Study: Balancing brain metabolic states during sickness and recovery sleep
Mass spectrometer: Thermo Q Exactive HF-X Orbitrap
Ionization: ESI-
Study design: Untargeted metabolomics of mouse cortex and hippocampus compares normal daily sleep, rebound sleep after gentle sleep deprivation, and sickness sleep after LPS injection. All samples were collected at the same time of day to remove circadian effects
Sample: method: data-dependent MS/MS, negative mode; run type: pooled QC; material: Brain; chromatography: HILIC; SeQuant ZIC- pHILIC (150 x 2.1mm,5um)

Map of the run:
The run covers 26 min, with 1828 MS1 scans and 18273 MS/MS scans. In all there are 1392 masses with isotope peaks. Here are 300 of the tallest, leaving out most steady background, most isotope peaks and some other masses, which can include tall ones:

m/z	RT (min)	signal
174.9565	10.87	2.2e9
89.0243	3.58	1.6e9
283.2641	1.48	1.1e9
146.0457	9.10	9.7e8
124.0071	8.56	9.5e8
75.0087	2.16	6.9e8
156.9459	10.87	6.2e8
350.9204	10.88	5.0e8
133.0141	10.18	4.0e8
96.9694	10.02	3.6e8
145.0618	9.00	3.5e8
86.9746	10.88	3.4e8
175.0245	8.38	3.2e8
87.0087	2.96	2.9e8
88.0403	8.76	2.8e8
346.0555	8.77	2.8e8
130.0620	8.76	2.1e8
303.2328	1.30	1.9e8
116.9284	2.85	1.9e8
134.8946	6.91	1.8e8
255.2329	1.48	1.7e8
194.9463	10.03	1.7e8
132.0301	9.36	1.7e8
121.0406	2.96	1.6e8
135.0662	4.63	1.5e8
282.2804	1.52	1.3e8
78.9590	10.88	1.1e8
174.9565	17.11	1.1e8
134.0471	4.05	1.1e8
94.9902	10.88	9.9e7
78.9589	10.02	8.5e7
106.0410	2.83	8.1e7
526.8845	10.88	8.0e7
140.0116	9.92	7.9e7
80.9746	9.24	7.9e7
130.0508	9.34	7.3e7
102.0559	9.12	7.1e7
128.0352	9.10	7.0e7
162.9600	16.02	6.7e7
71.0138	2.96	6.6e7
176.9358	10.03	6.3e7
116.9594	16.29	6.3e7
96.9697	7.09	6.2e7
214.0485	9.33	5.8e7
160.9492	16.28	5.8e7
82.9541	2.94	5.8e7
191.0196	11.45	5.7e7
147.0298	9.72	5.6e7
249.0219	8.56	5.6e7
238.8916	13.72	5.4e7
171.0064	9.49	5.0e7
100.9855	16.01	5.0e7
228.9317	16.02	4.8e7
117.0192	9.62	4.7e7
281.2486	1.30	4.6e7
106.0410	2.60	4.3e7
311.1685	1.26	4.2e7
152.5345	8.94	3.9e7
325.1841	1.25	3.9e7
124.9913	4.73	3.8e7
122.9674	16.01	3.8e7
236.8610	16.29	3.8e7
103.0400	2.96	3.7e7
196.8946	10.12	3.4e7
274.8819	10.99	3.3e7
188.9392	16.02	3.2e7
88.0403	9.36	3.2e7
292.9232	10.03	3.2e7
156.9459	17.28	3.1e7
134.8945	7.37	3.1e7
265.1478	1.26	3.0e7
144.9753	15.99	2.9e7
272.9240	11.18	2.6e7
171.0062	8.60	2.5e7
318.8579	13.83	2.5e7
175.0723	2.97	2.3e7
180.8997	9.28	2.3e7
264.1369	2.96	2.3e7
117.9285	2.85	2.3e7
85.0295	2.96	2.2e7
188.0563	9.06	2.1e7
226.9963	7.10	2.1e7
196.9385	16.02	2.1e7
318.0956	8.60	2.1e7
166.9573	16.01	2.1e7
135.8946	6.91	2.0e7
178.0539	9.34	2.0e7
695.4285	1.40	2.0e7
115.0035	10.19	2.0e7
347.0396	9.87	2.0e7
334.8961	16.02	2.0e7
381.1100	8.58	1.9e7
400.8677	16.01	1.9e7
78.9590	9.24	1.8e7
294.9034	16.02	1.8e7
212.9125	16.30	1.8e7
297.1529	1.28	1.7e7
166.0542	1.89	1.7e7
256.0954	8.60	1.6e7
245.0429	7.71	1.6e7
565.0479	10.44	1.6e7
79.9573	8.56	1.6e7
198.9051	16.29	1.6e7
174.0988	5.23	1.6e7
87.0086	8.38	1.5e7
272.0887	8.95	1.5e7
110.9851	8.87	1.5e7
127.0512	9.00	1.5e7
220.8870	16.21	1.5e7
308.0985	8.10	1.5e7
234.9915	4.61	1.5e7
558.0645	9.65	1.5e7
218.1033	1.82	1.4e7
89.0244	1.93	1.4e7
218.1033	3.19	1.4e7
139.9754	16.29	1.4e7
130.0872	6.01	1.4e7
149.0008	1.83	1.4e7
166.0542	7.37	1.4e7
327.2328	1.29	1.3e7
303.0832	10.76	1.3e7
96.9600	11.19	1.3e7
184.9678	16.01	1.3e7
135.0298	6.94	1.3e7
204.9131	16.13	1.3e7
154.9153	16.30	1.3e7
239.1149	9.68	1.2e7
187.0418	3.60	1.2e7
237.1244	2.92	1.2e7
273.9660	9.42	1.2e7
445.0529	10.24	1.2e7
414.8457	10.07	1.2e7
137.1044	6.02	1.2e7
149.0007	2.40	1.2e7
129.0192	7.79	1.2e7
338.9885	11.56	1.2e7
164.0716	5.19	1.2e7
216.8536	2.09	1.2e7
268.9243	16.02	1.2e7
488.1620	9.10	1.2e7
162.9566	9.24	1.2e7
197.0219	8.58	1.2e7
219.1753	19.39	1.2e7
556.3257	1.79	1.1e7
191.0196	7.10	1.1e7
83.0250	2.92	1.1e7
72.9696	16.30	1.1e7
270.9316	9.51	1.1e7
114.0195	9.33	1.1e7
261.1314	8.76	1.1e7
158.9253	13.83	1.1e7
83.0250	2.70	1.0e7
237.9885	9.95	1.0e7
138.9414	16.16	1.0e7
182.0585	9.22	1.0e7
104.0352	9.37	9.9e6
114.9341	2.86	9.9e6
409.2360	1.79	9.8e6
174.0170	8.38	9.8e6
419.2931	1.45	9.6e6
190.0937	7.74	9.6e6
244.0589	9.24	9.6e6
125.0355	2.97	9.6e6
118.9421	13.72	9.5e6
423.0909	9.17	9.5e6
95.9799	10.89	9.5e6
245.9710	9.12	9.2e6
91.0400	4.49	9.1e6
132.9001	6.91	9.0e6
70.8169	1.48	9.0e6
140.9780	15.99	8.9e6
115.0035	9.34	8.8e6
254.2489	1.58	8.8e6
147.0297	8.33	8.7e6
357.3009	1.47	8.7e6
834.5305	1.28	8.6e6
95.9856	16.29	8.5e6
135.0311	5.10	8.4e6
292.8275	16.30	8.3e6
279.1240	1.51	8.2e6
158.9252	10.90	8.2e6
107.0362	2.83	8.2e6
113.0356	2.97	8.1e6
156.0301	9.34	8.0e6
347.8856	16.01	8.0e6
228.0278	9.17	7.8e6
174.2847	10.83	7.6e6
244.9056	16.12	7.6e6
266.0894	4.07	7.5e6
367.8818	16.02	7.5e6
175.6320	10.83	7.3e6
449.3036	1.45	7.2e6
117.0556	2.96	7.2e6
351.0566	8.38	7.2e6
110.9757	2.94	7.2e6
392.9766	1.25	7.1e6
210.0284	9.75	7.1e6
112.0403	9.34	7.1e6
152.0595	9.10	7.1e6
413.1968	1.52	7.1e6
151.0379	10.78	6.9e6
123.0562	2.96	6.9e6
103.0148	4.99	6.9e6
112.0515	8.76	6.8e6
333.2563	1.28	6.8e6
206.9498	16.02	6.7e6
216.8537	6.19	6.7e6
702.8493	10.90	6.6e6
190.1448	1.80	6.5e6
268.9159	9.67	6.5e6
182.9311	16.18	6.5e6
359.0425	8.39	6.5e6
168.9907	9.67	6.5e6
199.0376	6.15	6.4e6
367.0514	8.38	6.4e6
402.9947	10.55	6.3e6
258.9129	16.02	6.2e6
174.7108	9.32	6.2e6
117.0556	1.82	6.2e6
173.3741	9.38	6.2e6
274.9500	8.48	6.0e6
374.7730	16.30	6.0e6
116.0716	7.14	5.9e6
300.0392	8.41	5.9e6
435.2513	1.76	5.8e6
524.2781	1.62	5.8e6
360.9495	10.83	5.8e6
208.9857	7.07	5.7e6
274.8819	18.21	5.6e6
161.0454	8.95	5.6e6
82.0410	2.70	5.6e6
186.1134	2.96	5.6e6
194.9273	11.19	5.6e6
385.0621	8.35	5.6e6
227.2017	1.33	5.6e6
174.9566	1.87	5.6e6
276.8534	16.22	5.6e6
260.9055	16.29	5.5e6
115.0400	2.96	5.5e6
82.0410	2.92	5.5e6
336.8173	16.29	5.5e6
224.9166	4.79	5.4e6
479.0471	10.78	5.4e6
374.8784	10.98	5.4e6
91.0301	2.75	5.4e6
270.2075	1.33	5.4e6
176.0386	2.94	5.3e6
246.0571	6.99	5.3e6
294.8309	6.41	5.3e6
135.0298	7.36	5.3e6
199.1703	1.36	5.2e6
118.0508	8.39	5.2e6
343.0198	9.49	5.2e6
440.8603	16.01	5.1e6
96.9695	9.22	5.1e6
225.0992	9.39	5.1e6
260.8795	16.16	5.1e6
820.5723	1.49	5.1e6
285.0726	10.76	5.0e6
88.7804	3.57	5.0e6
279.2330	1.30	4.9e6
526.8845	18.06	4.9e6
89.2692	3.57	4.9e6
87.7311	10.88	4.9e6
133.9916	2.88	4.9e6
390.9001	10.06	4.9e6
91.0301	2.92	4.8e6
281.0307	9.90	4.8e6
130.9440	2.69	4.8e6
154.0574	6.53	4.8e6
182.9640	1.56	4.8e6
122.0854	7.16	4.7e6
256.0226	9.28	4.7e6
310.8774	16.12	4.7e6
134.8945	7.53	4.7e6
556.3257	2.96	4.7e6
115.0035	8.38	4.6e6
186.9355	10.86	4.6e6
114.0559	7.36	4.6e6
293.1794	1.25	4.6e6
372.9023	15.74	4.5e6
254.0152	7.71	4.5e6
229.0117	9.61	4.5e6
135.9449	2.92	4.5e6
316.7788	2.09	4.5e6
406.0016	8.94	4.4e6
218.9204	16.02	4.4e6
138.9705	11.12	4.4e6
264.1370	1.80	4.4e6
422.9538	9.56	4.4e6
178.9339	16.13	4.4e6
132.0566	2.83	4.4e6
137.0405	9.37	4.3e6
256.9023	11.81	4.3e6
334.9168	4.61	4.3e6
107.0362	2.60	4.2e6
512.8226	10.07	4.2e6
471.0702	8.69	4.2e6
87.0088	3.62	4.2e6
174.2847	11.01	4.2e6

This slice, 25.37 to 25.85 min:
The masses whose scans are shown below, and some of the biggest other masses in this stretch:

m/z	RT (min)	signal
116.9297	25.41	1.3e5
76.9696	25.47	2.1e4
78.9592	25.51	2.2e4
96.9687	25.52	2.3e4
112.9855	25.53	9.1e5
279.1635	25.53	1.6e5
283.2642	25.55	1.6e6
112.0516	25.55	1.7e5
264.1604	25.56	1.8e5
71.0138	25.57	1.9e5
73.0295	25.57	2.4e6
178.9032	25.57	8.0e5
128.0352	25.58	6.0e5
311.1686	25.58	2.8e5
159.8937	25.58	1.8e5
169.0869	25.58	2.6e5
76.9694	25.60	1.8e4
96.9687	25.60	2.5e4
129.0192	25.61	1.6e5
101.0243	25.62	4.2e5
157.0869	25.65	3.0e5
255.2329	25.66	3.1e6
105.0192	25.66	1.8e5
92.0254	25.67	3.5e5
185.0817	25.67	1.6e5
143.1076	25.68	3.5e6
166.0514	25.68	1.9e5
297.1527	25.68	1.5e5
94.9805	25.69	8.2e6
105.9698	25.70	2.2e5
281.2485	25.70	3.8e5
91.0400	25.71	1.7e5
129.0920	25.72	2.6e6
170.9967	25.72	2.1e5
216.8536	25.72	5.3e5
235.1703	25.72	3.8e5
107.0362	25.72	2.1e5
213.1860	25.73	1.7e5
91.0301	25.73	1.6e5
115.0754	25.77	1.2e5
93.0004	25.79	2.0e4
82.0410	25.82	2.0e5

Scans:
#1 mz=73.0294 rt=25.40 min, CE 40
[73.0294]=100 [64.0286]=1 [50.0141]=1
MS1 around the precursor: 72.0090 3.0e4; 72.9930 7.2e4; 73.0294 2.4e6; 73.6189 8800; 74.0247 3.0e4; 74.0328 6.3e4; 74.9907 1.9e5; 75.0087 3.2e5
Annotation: Composition C3H5O2-; not identified further. A better scan would help confirm this.

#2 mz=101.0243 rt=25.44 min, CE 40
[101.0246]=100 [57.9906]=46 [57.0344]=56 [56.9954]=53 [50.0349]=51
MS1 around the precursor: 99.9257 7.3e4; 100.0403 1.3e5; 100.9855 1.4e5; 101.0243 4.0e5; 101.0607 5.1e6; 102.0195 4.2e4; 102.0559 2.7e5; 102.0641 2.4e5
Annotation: Composition C4H5O3-; not identified further. The spectrum may be mixed.

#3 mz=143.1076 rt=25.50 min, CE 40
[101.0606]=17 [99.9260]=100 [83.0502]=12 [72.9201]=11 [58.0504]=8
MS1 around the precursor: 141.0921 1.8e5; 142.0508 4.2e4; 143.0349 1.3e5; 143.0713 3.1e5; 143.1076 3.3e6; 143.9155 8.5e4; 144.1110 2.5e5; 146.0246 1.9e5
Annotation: C8H15O2-; most likely C8H16O2 as [M-H]-. No structure assigned. Some main peaks are unassigned, so the spectrum may be mixed.

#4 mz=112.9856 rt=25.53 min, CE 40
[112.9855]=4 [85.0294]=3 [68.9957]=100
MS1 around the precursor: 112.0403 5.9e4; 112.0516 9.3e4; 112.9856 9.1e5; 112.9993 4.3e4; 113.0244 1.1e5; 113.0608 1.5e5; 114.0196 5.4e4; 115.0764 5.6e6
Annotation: [M-H]- of C2HF3O2, probably Trifluoroacetic acid, O=C(O)C(F)(F)F. (p = 0.82). Likely class: Carboxylic acids and derivatives.
Candidates for C2HF3O2 [M-H]-, with the chance of each:
Trifluoroacetic acid, O=C(O)C(F)(F)F, p=0.82
other, p=0.18
Peaks:
68.9957: CF3-
112.9855: C2F3O2- (precursor)

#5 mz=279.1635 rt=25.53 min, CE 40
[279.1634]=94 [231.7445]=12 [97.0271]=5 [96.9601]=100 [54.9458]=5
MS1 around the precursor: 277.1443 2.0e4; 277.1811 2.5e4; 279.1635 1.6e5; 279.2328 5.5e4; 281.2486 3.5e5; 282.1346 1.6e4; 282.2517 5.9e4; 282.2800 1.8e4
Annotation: C13H27O4S-; most likely C13H28O4S as [M-H]-. No structure assigned. (p = 0.82). Likely class: Organic sulfuric acids and derivatives.
Peaks:
96.9601: HO4S-
279.1634: C13H27O4S- (precursor)

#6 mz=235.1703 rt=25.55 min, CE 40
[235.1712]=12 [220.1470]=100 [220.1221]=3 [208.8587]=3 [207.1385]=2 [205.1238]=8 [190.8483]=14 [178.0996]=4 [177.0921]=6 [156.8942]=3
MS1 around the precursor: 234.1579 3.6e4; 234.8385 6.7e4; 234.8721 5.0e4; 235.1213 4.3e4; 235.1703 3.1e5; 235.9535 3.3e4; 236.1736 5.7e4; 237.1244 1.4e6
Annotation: C15H23O2-; most likely C15H24O2 as [M-H]-. No structure assigned. (p = 0.99). Likely class: Phenols.
Candidates for C15H24O2 [M-H]-, with the chance of each:
2,6-di-tert-butyl-4-methoxyphenol, COc1cc(C(C)(C)C)c(O)c(C(C)(C)C)c1, p=0.31
2,5-Di-tert-butyl-4-methoxyphenol, COc1cc(C(C)(C)C)c(O)cc1C(C)(C)C, p=0.16
other, p=0.53
Peaks:
177.0921: C11H13O2-
205.1238: C13H17O2-
220.1470: C14H20O2-•
235.1712: C15H23O2- (precursor)

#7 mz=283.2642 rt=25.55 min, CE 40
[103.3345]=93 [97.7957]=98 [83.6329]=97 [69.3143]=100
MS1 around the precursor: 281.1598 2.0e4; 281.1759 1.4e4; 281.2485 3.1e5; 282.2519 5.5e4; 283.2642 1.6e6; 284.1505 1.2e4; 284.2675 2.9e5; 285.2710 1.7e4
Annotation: Composition C18H35O2-; not identified further. A better scan would help confirm this. Some main peaks are unassigned, so the spectrum may be mixed.

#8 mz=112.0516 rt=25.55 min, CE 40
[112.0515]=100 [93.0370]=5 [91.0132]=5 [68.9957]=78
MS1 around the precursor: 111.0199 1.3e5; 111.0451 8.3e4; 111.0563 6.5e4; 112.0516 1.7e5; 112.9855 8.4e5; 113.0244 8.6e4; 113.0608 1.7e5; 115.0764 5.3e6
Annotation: Composition C4H6N3O-; not identified further.

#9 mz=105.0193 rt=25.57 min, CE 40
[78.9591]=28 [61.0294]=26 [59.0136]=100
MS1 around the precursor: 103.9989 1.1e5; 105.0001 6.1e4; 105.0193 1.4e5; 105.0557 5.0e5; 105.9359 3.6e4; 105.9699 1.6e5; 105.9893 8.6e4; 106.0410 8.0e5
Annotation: Composition C3H5O4-; not identified further. (p = 1.00).
Peaks:
59.0136: C2H3O2-
61.0294: C2H5O2-

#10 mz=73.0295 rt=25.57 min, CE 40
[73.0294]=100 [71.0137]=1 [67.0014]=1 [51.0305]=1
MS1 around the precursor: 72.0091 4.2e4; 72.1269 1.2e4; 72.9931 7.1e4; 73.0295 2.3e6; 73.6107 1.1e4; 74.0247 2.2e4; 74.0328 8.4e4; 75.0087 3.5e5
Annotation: C3H5O2-; most likely C3H6O2 as [M-H]-. No structure assigned.

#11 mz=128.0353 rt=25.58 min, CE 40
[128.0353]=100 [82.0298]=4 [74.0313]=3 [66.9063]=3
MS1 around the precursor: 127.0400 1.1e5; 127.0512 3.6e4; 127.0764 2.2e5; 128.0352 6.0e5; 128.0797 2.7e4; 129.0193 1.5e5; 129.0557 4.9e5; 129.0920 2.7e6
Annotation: Composition C5H6NO3-; not identified further.

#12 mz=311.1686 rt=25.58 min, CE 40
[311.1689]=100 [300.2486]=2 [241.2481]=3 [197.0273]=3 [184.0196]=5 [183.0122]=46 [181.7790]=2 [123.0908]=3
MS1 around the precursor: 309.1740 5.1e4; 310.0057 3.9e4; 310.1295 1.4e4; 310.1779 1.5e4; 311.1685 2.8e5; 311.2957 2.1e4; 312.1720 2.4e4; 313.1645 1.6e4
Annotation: C17H27O3S-; most likely C17H28O3S as [M-H]-. No structure assigned. (p = 0.97). Likely class: Benzene and substituted derivatives.
Candidates for C17H28O3S [M-H]-, with the chance of each:
4-undecan-3-ylbenzenesulfonic acid, CCCCCCCCC(CC)c1ccc(S(=O)(=O)O)cc1, p=0.13
4-undecan-6-ylbenzenesulfonic acid, CCCCCC(CCCCC)c1ccc(S(=O)(=O)O)cc1, p=0.11
C11-LAS, CCCCCCC(CCCC)c1ccc(S(=O)(=O)O)cc1, p=0.07
4-undecan-2-ylbenzenesulfonic acid, CCCCCCCCCC(C)c1ccc(S(=O)(=O)O)cc1, p=0.07
other, p=0.62
Peaks:
183.0122: C8H7O3S-
184.0196: C8H8O3S-•
197.0273: C9H9O3S-
311.1689: C17H27O3S- (precursor)

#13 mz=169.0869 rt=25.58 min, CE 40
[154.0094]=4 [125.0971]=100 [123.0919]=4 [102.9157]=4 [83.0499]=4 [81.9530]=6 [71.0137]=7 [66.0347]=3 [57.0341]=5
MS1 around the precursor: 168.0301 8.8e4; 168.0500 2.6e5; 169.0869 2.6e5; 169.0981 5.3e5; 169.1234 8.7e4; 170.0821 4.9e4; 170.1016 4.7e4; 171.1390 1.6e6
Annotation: C9H13O3-; most likely C9H14O3 as [M-H]-. No structure assigned. (p = 0.97).
Candidates for C9H14O3 [M-H]-, with the chance of each:
CC(=O)C1CC(C(=O)O)C1(C)C, p=0.07
2,2-dimethyl-4-oxocyclohexane-1-carboxylic acid, CC1(C)CC(=O)CCC1C(=O)O, p=0.07
3,3-dimethyl-4-oxocyclohexane-1-carboxylic acid, CC1(C)CC(C(=O)O)CCC1=O, p=0.05
2,2-dimethyl-5-oxocyclohexane-1-carboxylic acid, CC1(C)CCC(=O)CC1C(=O)O, p=0.04
1-methyl-2-oxabicyclo[2.2.2]octane-3-carboxylic acid, CC12CCC(CC1)C(C(=O)O)O2, p=0.03
other, p=0.74
Peaks:
57.0341: C3H5O-
71.0137: C3H3O2-
125.0971: C8H13O-

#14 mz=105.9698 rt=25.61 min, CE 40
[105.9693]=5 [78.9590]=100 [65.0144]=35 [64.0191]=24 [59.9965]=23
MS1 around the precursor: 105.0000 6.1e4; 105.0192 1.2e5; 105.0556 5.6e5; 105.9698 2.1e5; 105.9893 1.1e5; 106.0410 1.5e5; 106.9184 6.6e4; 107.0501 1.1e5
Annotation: Composition CHNO3P-; not identified further. Another ion of the same compound would help confirm this. (p = 0.94).
Peaks:
78.9590: O3P-
105.9693: CHNO3P- (precursor)

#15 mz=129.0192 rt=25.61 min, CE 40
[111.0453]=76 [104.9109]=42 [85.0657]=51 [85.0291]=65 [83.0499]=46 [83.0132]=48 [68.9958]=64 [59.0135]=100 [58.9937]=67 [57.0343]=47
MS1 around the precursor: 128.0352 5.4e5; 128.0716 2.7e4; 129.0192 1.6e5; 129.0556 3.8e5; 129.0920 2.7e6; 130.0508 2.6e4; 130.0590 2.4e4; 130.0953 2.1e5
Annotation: Composition C5H5O4-; not identified further. The spectrum may be mixed.

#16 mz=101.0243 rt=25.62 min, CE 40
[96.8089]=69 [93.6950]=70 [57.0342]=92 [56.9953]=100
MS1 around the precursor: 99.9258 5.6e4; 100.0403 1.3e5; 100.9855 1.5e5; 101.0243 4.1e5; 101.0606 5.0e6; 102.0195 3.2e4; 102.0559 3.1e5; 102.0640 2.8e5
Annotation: Composition C4H5O3-; not identified further. A better scan would help confirm this. The spectrum may be mixed.

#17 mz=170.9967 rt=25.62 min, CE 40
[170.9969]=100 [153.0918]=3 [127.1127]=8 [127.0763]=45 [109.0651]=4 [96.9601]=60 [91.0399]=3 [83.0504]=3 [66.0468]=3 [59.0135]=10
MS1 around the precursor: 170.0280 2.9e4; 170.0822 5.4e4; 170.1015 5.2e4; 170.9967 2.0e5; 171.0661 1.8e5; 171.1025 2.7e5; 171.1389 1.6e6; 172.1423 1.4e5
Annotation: Composition C3H7O6S-; not identified further. (p = 0.91).
Peaks:
59.0135: C2H3O2-
91.0399: C3H7O3-
96.9601: HO4S-
170.9969: C3H7O6S- (precursor)

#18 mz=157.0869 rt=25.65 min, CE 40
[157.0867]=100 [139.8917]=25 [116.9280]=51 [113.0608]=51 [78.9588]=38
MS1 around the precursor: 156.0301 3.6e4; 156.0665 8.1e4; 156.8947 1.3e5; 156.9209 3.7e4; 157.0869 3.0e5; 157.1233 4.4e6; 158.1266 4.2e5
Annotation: C8H13O3-; most likely C8H14O3 as [M-H]-. No structure assigned. The spectrum may be mixed.

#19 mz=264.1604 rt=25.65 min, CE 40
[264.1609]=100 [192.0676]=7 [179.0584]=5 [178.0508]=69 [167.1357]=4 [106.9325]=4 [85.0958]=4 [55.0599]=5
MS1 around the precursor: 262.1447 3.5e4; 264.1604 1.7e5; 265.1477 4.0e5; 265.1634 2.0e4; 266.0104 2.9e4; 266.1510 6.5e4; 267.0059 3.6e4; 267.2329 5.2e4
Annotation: Ranked ion formulas (unconfirmed): C15H22NO3- 0.55. If right, neutral C15H23NO3, [M-H]-. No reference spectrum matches.

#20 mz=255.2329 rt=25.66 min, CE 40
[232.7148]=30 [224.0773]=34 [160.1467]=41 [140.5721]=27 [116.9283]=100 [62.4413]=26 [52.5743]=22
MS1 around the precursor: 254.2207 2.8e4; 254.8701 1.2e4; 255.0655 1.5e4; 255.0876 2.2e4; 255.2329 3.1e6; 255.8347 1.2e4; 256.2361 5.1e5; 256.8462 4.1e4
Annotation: Tentative composition C16H31O2-. Some main peaks are unassigned, so the spectrum may be mixed.

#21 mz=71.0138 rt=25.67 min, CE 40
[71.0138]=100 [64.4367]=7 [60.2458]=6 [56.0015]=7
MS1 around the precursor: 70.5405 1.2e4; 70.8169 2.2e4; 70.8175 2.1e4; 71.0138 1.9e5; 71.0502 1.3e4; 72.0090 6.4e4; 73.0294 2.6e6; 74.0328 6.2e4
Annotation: Tentative composition C3H3O2-. Another ion of the same compound would help confirm this.

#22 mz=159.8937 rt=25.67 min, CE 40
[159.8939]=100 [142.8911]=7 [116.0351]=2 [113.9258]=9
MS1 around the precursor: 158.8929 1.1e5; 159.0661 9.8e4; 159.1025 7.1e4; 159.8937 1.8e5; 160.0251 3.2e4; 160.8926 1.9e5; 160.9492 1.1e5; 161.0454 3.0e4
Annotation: Likely inorganic or metal-containing ion. (p = 0.80)

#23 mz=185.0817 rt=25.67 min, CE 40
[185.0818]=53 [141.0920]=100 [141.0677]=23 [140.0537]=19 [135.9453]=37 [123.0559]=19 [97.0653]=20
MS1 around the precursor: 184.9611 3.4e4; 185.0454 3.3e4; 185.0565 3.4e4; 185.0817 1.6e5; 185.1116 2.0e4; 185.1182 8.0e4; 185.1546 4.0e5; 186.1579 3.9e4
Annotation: Tentative composition C9H13O4-. (p = 0.79) The spectrum may be mixed.
Peaks:
97.0653: C6H9O-
141.0920: C8H13O2-
185.0818: C9H13O4- (precursor)

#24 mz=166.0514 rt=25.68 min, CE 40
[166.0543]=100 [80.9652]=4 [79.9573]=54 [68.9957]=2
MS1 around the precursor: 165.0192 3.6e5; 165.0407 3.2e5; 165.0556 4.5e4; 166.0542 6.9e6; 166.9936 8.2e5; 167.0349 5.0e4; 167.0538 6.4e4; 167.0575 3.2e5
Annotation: C5H12NO3S-; most likely C5H13NO3S as [M-H]-. No structure assigned. (p = 0.82). Likely class: Organic sulfonic acids and derivatives.
Candidates for C5H13NO3S [M-H]-, with the chance of each:
5-aminopentane-1-sulfonic acid, NCCCCCS(=O)(=O)O, p=0.05
2-(propylamino)ethanesulfonic acid, CCCNCCS(=O)(=O)O, p=0.05
2-methyl-1-(methylamino)propane-1-sulfonic acid, CNC(C(C)C)S(=O)(=O)O, p=0.04
3-amino-2-methylbutane-2-sulfonic acid, CC(N)C(C)(C)S(=O)(=O)O, p=0.04
other, p=0.82
Peaks:
80.9652: HO3S-
166.0543: C5H12NO3S- (precursor)

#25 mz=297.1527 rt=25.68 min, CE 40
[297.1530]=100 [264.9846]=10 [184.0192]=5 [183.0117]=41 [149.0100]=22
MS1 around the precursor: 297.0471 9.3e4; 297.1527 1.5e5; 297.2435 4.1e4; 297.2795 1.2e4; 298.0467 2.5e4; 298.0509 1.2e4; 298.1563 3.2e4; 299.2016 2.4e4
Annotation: Composition C16H25O3S-; not identified further. (p = 0.97).
Peaks:
183.0117: C8H7O3S-
184.0192: C8H8O3S-•
297.1530: C16H25O3S- (precursor)

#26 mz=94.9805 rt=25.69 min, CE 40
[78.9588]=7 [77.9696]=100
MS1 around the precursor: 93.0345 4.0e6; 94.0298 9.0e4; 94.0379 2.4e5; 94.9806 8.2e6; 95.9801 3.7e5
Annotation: Likely inorganic or metal-containing ion. (p = 0.80)

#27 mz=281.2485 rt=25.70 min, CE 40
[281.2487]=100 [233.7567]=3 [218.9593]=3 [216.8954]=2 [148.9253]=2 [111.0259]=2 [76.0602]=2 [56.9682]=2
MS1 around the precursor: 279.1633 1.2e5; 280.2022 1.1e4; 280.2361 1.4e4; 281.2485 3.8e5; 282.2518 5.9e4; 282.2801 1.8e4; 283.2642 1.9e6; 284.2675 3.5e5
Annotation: Tentative composition C18H33O2-.

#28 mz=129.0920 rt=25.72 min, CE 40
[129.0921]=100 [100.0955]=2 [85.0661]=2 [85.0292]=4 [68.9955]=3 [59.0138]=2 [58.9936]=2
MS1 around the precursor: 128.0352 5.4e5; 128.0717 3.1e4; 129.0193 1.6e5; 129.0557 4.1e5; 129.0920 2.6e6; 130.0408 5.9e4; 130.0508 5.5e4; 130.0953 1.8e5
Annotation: C7H13O2-; most likely C7H14O2 as [M-H]-. No structure assigned. (p = 0.96).
Candidates for C7H14O2 [M-H]-, with the chance of each:
3,4-dimethyl valeric acid, CC(C)C(C)CC(=O)O, p=0.04
2-Ethyl-2-methylbutanoic acid, CCC(C)(CC)C(=O)O, p=0.04
2,2-Dimethylpentanoic acid, CCCC(C)(C)C(=O)O, p=0.04
other, p=0.88
Peaks:
59.0138: C2H3O2-
85.0292: C4H5O2-
85.0661: C5H9O-
129.0921: C7H13O2- (precursor)

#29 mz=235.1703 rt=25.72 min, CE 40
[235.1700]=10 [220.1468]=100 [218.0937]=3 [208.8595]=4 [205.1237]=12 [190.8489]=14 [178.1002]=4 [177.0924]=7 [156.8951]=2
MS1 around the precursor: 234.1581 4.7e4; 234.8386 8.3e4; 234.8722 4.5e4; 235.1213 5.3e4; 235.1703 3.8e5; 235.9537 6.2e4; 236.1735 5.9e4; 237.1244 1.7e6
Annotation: C15H23O2-; most likely C15H24O2 as [M-H]-. No structure assigned. (p = 1.00).
Candidates for C15H24O2 [M-H]-, with the chance of each:
2,6-di-tert-butyl-4-methoxyphenol, COc1cc(C(C)(C)C)c(O)c(C(C)(C)C)c1, p=0.31
2,5-Di-tert-butyl-4-methoxyphenol, COc1cc(C(C)(C)C)c(O)cc1C(C)(C)C, p=0.16
other, p=0.53
Peaks:
177.0924: C11H13O2-
205.1237: C13H17O2-
220.1468: C14H20O2-•
235.1700: C15H23O2- (precursor)

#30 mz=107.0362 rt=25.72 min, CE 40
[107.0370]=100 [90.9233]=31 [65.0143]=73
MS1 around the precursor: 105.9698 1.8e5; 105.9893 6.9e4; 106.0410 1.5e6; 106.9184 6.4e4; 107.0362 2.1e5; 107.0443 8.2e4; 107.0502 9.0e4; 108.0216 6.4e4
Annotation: C4H3N4-; most likely C4H4N4 as [M-H]-. No structure assigned. (p = 0.98).
Peaks:
65.0143: C3HN2-
107.0370: C4H3N4- (precursor)

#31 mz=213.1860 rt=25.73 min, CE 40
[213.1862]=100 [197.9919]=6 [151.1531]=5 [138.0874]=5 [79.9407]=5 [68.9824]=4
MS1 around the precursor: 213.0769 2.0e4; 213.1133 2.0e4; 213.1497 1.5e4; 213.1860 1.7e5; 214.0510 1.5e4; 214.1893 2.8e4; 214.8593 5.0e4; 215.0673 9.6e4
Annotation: Tentative composition C13H25O2-.

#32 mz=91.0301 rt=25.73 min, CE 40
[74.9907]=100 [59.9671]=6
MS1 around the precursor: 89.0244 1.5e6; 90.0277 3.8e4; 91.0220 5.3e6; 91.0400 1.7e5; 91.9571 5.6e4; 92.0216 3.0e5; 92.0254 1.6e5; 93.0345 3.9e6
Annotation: Composition C5H3N2-; not identified further. Another ion of the same compound would help confirm this. Some main peaks are unassigned, so the spectrum may be mixed. The spectrum may be mixed.

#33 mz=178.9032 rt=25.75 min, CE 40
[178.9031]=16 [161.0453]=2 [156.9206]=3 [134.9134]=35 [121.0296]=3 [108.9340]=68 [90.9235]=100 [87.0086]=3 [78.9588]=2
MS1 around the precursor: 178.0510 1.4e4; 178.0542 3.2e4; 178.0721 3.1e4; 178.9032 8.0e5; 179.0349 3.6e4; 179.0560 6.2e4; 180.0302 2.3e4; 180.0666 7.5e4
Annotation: Likely inorganic or metal-containing ion. (p = 0.80)

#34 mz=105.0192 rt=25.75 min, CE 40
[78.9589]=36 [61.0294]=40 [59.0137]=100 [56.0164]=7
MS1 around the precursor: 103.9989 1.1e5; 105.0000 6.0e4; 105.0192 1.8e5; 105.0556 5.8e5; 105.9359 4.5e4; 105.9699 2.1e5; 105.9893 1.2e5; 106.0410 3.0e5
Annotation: Composition C3H5O4-; not identified further. (p = 1.00).
Peaks:
59.0137: C2H3O2-
61.0294: C2H5O2-

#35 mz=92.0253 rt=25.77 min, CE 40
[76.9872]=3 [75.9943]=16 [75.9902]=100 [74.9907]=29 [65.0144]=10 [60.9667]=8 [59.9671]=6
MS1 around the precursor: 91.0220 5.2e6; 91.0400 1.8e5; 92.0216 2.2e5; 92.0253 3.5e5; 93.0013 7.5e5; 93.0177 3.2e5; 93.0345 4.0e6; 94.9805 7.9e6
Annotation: Tentative composition C4H2N3-. Possibly formed in the source. Some main peaks are unassigned, so the spectrum may be mixed.

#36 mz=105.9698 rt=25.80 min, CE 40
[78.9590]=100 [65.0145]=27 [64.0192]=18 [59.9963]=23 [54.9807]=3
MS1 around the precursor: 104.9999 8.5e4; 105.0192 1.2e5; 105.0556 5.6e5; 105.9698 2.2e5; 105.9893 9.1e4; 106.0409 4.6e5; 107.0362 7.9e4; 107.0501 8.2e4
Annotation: Composition CHNO3P-; not identified further. Another ion of the same compound would help confirm this. (p = 0.97).
Peaks:
78.9590: O3P-

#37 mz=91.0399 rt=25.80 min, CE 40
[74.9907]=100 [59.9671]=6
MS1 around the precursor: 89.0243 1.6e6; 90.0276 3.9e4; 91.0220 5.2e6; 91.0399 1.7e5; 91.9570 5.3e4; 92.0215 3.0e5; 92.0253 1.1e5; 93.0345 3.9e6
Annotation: C3H7O3-; most likely C3H8O3 as [M-H]-. No structure assigned. Some main peaks are unassigned, so the spectrum may be mixed. The spectrum may be mixed.

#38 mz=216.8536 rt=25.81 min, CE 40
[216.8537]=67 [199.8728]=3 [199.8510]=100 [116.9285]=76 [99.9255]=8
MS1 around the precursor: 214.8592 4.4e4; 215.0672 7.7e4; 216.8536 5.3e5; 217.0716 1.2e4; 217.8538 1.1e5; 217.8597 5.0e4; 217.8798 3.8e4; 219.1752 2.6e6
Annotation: Likely inorganic or metal-containing ion. (p = 0.80)

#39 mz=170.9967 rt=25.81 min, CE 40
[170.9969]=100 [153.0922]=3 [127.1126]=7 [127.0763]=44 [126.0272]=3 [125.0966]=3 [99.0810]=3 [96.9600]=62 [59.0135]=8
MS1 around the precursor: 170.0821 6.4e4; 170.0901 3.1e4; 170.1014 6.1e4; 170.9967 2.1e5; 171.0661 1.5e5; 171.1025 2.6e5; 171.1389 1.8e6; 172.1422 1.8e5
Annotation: Composition C3H7O6S-; not identified further. (p = 0.91).
Peaks:
59.0135: C2H3O2-
96.9600: HO4S-
170.9969: C3H7O6S- (precursor)

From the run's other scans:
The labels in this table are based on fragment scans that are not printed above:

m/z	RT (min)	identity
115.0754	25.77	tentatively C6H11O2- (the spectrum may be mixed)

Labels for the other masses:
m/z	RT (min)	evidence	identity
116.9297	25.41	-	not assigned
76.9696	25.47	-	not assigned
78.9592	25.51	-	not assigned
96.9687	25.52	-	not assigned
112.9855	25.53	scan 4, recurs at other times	likely Trifluoroacetic acid, C2HF3O2 [M-H]-, usually a lab contaminant (perhaps background, or a peak's tail)
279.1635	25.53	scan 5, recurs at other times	probably C13H28O4S [M-H]- (perhaps background, or a peak's tail)
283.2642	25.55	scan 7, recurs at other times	probably C18H35O2- (the spectrum may be mixed) (perhaps background, or a peak's tail)
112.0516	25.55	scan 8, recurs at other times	probably C4H6N3O- (perhaps background, or a peak's tail)
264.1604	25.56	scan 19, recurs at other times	not assigned (perhaps background, or a peak's tail)
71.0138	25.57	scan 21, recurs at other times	tentatively C3H3O2- (perhaps background, or a peak's tail)
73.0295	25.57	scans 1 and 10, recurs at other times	probably C3H6O2 [M-H]- (perhaps background, or a peak's tail)
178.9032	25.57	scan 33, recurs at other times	probably an inorganic or metal-containing ion (perhaps background, or a peak's tail)
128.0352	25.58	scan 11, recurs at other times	probably C5H6NO3- (perhaps background, or a peak's tail)
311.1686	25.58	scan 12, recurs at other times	probably C17H28O3S [M-H]- (perhaps background, or a peak's tail)
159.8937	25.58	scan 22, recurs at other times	probably an inorganic or metal-containing ion (perhaps background, or a peak's tail)
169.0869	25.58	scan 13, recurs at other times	probably C9H14O3 [M-H]- (perhaps background, or a peak's tail)
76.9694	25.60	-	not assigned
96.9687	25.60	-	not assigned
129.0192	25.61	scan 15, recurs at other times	probably C5H5O4- (the spectrum may be mixed) (perhaps background, or a peak's tail)
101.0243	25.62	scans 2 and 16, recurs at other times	probably C4H5O3- (the spectrum may be mixed) (perhaps background, or a peak's tail)
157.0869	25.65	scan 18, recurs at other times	probably C8H14O3 [M-H]- (the spectrum may be mixed) (perhaps background, or a peak's tail)
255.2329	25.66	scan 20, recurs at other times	tentatively C16H31O2- (the spectrum may be mixed) (perhaps background, or a peak's tail)
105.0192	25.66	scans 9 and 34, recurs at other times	C3H5O4- (perhaps background, or a peak's tail)
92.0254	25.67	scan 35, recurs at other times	tentatively C4H2N3- (the spectrum may be mixed) (perhaps background, or a peak's tail)
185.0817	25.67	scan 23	tentatively C9H13O4- (the spectrum may be mixed)
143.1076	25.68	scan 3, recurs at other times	probably C8H16O2 [M-H]- (the spectrum may be mixed) (perhaps background, or a peak's tail)
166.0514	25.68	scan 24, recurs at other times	probably C5H13NO3S [M-H]- (perhaps background, or a peak's tail)
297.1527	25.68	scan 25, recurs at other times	C16H25O3S- (perhaps background, or a peak's tail)
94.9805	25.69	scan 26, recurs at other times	probably an inorganic or metal-containing ion (perhaps background, or a peak's tail)
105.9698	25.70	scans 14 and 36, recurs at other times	probably CHNO3P- (perhaps background, or a peak's tail)
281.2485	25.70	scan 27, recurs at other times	tentatively C18H33O2- (perhaps background, or a peak's tail)
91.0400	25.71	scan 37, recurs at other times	probably C3H8O3 [M-H]- (the spectrum may be mixed) (perhaps background, or a peak's tail)
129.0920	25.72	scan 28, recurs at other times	probably C7H14O2 [M-H]- (perhaps background, or a peak's tail)
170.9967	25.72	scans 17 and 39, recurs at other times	C3H7O6S- (perhaps background, or a peak's tail)
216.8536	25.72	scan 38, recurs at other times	probably an inorganic or metal-containing ion (perhaps background, or a peak's tail)
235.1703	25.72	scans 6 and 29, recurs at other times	probably C15H24O2 [M-H]- (perhaps background, or a peak's tail)
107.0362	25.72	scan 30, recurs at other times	probably C4H4N4 [M-H]- (perhaps background, or a peak's tail)
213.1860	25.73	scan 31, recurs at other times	tentatively C13H25O2- (perhaps background, or a peak's tail)
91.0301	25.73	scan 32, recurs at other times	probably C5H3N2- (the spectrum may be mixed) (perhaps background, or a peak's tail)
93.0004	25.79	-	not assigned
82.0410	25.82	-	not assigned